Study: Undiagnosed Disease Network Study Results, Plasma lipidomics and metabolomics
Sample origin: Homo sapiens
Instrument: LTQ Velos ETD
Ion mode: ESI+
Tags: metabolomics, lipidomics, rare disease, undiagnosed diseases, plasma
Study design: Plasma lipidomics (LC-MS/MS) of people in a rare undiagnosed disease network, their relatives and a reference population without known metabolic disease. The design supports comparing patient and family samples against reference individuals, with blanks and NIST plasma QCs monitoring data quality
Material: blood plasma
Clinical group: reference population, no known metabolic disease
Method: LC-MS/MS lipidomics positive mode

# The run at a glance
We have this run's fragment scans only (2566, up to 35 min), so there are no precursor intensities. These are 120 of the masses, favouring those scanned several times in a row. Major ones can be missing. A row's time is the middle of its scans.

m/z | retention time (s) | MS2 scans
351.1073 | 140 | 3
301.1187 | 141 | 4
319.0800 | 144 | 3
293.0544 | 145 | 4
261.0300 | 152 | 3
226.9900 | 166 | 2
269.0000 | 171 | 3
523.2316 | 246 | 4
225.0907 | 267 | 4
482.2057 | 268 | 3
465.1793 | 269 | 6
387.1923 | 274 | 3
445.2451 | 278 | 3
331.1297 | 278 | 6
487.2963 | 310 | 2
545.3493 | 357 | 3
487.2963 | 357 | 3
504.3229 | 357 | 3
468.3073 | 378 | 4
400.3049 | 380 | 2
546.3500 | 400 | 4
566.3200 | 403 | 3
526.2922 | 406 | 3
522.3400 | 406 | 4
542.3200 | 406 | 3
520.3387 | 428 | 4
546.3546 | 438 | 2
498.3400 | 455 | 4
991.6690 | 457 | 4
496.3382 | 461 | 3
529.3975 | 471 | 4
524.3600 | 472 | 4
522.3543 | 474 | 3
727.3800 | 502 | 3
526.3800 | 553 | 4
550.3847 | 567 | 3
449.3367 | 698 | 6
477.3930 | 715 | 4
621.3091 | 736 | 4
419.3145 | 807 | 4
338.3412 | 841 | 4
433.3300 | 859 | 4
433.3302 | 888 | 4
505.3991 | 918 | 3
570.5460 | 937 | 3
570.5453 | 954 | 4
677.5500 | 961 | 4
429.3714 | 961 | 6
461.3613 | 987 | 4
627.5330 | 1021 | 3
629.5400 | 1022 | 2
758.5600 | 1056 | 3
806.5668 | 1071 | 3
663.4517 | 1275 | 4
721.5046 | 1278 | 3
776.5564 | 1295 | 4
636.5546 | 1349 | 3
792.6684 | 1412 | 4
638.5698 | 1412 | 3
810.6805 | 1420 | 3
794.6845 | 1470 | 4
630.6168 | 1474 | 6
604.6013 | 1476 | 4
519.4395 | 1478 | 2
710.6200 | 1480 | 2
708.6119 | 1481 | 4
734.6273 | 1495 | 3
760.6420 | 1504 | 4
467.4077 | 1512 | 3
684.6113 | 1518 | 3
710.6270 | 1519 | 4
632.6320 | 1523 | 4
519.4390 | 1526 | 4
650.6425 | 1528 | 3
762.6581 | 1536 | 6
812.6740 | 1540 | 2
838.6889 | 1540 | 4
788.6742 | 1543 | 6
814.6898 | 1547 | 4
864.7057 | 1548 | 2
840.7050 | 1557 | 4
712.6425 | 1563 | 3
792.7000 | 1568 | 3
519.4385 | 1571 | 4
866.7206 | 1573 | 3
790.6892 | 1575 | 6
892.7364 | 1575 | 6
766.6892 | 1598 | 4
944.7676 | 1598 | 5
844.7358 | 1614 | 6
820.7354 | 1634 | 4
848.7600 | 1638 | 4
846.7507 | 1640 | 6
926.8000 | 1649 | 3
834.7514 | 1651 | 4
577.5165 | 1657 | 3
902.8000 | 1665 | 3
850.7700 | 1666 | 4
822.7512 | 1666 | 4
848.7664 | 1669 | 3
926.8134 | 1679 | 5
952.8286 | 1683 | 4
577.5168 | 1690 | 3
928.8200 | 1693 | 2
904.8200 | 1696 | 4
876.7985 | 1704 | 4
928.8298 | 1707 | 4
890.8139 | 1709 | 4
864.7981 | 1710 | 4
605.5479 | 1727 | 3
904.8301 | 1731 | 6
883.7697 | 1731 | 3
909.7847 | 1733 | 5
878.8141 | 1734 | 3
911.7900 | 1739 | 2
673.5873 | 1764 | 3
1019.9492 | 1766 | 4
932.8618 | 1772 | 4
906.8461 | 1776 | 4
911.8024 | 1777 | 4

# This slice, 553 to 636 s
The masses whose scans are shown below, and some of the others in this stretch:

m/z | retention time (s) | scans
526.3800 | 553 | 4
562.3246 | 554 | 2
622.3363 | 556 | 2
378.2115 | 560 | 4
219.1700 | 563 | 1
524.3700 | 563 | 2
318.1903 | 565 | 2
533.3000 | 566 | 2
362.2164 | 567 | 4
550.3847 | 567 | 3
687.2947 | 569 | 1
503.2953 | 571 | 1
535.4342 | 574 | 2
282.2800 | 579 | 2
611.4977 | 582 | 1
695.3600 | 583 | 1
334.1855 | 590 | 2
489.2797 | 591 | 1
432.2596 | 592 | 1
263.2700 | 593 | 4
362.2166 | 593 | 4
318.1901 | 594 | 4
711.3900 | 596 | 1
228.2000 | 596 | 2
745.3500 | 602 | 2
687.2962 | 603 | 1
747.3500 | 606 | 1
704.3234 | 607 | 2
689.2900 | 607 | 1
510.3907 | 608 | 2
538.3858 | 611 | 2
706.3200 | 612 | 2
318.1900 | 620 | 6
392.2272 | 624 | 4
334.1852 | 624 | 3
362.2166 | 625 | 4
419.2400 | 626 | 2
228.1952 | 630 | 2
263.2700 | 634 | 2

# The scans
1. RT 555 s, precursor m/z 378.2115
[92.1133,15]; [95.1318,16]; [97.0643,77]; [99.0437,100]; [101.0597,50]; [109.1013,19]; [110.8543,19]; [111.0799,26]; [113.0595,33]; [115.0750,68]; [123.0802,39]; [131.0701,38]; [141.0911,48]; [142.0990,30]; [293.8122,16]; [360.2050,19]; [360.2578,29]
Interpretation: Best ion formula, uncertain: C17H32NO8+. The call may need more than this one scan. (p = 0.61)

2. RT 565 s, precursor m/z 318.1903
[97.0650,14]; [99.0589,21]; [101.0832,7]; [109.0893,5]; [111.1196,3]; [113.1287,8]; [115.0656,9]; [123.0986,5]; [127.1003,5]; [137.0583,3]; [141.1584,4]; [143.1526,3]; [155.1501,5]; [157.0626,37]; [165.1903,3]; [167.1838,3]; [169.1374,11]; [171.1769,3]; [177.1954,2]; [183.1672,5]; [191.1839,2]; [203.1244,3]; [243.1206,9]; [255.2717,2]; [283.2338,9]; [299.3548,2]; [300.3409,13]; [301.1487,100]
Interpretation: Best ion formula, uncertain: C15H28NO6+. A better scan would help confirm this. Much of the strong signal is not assigned to this ion.

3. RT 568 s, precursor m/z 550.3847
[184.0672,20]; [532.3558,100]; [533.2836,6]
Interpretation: Ion formula C28H57NO7P+; adduct and structure open.

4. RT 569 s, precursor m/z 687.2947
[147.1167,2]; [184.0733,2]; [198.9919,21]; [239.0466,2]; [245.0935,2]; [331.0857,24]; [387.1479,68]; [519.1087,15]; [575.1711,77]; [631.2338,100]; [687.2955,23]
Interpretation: Mass differences fit C4H8 to 631.2338. Formula candidates: C27H53NaO16P+ 0.29; C40H45N2NaO5P+ 0.17.

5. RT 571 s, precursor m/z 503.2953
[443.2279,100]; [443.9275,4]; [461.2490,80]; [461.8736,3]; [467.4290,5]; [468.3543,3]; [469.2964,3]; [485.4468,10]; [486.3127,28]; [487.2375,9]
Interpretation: Mass differences fit C3H6 to 461.2490. Formula candidates: C24H43N2O9+ 0.12.

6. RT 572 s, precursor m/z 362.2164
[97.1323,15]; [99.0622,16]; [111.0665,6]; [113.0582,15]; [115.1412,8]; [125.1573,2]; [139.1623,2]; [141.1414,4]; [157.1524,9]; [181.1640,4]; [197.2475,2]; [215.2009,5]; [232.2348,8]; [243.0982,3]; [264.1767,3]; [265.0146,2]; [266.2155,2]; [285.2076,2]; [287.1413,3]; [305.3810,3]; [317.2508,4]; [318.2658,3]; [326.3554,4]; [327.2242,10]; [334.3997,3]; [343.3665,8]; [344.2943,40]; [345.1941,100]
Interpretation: Ion formula C17H32NO7+; adduct and structure open. A better scan would help confirm this.

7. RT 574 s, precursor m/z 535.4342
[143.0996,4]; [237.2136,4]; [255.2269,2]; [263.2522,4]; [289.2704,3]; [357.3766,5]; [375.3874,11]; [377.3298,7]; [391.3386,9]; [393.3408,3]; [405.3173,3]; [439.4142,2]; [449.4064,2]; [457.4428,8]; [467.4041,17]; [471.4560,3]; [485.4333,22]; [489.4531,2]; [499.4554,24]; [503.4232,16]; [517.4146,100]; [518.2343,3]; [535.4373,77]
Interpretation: Best ion formula, uncertain: C33H59O5+. A better scan would help confirm this. Much of the strong signal is not assigned to this ion.

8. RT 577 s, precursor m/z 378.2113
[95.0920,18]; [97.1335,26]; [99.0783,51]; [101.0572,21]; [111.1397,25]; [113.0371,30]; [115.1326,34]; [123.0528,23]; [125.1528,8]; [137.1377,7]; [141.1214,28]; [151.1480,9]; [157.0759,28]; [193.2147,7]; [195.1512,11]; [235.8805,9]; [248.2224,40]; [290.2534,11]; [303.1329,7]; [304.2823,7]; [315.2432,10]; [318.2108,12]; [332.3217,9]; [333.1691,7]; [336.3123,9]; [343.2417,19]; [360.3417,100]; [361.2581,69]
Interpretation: Small ions: 157.0759 C10H9N2+, 151.1480 C11H19+.

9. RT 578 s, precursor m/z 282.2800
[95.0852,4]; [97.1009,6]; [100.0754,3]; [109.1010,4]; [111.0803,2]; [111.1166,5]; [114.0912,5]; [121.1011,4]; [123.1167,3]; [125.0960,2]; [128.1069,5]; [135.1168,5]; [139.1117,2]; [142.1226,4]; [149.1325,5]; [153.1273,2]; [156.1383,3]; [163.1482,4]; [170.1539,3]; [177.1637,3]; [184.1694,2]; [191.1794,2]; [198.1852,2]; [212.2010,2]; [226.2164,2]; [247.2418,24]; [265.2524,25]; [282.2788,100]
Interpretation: Small ions: 128.1069 C7H14NO+, 114.0912 C6H12NO+, 111.1166 C8H15+, 97.1009 C7H13+, 95.0852 C7H11+.

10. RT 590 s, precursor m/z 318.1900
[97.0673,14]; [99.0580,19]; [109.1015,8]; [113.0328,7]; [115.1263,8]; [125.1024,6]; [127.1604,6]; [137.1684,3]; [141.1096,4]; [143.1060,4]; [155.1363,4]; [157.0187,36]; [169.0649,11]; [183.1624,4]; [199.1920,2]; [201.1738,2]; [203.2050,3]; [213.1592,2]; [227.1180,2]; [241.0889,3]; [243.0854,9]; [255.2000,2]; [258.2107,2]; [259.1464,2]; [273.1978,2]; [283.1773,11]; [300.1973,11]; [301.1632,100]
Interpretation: Mass differences fit NH3 to 301.1632. Best ion formula, uncertain: C15H28NO6+. A better scan would help confirm this. (p = 0.78)

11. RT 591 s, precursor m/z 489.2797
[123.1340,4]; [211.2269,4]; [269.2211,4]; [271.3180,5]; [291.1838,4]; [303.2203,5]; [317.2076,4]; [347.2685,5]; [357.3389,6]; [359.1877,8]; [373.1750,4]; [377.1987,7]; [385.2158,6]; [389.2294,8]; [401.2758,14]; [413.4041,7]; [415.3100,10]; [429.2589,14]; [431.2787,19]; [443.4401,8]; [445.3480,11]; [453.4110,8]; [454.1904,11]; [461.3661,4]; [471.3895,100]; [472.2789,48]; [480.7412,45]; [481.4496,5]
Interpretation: Mass differences fit C2H4O2 to 429.2589. Best ion formula, uncertain: C26H42NaO7+. A better scan would help confirm this.

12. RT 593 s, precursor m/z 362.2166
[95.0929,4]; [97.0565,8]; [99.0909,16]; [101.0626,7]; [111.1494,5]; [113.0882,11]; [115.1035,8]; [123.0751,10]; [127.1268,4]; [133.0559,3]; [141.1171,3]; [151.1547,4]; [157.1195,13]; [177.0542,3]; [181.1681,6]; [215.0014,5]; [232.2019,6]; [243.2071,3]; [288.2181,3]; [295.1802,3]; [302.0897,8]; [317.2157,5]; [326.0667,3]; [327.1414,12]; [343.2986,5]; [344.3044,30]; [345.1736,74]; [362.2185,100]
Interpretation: Ion formula C17H32NO7+; adduct and structure open. A better scan would help confirm this.

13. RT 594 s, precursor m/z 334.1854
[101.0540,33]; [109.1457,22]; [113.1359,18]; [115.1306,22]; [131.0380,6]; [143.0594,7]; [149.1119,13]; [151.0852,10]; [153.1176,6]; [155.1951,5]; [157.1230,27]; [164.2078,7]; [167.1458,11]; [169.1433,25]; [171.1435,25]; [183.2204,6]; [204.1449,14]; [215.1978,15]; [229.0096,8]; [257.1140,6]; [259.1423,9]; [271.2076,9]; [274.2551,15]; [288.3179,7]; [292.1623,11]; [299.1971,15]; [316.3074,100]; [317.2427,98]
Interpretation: Ion formula C15H28NO7+; adduct and structure open. A better scan would help confirm this.

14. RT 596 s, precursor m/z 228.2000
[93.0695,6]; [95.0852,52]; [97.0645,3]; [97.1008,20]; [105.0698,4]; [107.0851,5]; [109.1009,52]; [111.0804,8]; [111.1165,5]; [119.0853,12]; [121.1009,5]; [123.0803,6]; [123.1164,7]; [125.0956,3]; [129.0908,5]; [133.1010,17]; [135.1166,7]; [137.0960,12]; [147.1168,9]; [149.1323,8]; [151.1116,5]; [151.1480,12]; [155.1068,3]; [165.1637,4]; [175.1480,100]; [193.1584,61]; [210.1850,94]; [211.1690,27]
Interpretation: No annotation.

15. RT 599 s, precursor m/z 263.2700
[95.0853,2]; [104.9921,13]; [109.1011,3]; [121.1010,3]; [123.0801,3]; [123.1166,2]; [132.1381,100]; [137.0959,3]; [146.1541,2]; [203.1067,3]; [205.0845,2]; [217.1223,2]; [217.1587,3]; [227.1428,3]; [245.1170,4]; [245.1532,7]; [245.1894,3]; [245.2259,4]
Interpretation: Best ion formula, uncertain: C14H35N2O2+. (p = 0.74)

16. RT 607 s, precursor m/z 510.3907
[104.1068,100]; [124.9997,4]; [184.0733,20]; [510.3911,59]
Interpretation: Fragments: 184.0733 C5H15NO4P+, 124.9997 C2H6O4P+, 104.1068 C5H14NO+. Probably LPC O-18:0, C26H56NO6P, as [M+H]+. (p = 0.76)

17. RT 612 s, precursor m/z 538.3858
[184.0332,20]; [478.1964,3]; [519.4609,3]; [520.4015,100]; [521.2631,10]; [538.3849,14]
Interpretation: Ion formula C27H57NO7P+; adduct and structure open. A better scan would help confirm this. Much of the strong signal is not assigned to this ion.

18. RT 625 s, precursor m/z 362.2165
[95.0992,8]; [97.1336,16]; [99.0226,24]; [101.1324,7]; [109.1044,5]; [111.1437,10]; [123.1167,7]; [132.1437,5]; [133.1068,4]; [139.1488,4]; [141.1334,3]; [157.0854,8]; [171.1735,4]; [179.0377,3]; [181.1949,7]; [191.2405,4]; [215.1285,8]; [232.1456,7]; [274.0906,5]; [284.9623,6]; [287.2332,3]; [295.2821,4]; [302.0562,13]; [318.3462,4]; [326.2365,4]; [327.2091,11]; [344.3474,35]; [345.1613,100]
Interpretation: Ion formula C17H32NO7+; adduct and structure open. A better scan would help confirm this.

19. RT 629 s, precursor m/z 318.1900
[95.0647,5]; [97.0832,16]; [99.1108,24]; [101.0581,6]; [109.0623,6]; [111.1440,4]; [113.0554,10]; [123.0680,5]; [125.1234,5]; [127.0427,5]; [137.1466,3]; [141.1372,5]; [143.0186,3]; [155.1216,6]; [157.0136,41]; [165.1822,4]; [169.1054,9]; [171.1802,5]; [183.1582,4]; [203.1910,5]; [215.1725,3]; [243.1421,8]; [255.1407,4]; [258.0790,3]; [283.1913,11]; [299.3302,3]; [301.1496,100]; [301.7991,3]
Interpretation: Ion formula C15H28NO6+; adduct and structure open. A better scan would help confirm this.

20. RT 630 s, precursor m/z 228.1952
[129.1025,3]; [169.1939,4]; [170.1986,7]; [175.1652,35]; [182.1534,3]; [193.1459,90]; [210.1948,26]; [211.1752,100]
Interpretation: Ion formula C13H26NO2+; adduct and structure open. A better scan would help confirm this. Much of the strong signal is not assigned to this ion.

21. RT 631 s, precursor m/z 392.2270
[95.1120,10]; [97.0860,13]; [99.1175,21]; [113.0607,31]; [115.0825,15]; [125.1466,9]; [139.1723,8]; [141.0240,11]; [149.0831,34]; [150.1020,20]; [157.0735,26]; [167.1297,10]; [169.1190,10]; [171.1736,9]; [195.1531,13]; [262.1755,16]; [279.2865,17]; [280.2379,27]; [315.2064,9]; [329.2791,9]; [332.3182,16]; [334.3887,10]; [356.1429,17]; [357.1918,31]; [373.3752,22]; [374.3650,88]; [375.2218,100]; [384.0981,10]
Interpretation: Best ion formula, uncertain: C18H34NO8+. A better scan would help confirm this.

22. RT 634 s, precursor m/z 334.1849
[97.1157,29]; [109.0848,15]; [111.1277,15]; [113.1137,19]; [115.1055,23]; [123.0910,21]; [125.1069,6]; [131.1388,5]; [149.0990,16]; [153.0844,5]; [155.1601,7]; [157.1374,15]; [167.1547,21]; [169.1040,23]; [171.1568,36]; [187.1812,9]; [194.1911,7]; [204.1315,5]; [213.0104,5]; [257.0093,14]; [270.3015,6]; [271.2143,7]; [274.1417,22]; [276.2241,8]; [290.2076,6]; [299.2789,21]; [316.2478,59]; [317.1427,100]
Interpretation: Small ions: 125.1069 C7H13N2+, 123.0910 C7H11N2+.

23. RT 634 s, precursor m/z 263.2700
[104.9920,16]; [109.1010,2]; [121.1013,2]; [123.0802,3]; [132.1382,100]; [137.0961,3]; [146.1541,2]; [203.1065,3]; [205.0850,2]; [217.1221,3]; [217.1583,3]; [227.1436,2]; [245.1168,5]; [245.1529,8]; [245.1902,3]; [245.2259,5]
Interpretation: Best ion formula, uncertain: C14H35N2O2+. (p = 0.74)

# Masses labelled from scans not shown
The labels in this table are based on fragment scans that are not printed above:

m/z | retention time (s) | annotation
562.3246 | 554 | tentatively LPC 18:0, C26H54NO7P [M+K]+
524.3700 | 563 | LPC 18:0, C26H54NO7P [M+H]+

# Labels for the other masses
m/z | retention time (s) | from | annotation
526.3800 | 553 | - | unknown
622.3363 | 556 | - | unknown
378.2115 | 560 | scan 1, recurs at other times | tentatively C17H32NO8+ (perhaps background, or a peak's tail)
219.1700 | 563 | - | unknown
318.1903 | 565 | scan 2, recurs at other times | tentatively C15H28NO6+ (the spectrum may be mixed) (perhaps background, or a peak's tail)
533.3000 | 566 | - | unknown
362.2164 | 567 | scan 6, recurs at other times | probably C17H32NO7+ (perhaps background, or a peak's tail)
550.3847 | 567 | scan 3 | probably C28H57NO7P+
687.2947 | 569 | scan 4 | unknown
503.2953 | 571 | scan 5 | unknown
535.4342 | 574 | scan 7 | tentatively C33H59O5+ (the spectrum may be mixed)
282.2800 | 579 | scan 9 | unknown
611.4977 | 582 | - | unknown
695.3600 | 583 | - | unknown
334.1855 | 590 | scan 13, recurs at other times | probably C15H28NO7+ (perhaps background, or a peak's tail)
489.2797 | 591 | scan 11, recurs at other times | tentatively C26H42NaO7+ (perhaps background, or a peak's tail)
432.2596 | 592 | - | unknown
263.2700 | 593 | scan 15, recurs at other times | tentatively C14H35N2O2+ (perhaps background, or a peak's tail)
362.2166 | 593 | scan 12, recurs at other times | probably C17H32NO7+ (perhaps background, or a peak's tail)
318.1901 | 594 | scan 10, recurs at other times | tentatively C15H28NO6+ (perhaps background, or a peak's tail)
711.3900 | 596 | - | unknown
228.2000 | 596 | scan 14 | unknown
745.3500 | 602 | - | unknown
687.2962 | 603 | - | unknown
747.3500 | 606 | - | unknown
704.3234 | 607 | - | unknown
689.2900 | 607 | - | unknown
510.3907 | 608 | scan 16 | likely LPC O-18:0, C26H56NO6P [M+H]+
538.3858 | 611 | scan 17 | probably C27H57NO7P+ (the spectrum may be mixed)
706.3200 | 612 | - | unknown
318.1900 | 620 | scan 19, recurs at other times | probably C15H28NO6+ (perhaps background, or a peak's tail)
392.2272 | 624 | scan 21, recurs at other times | tentatively C18H34NO8+ (perhaps background, or a peak's tail)
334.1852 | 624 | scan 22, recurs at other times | unknown (perhaps background, or a peak's tail)
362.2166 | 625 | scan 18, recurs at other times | probably C17H32NO7+ (perhaps background, or a peak's tail)
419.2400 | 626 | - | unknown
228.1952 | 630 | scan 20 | probably C13H26NO2+ (the spectrum may be mixed)
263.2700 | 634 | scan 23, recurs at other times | tentatively C14H35N2O2+ (perhaps background, or a peak's tail)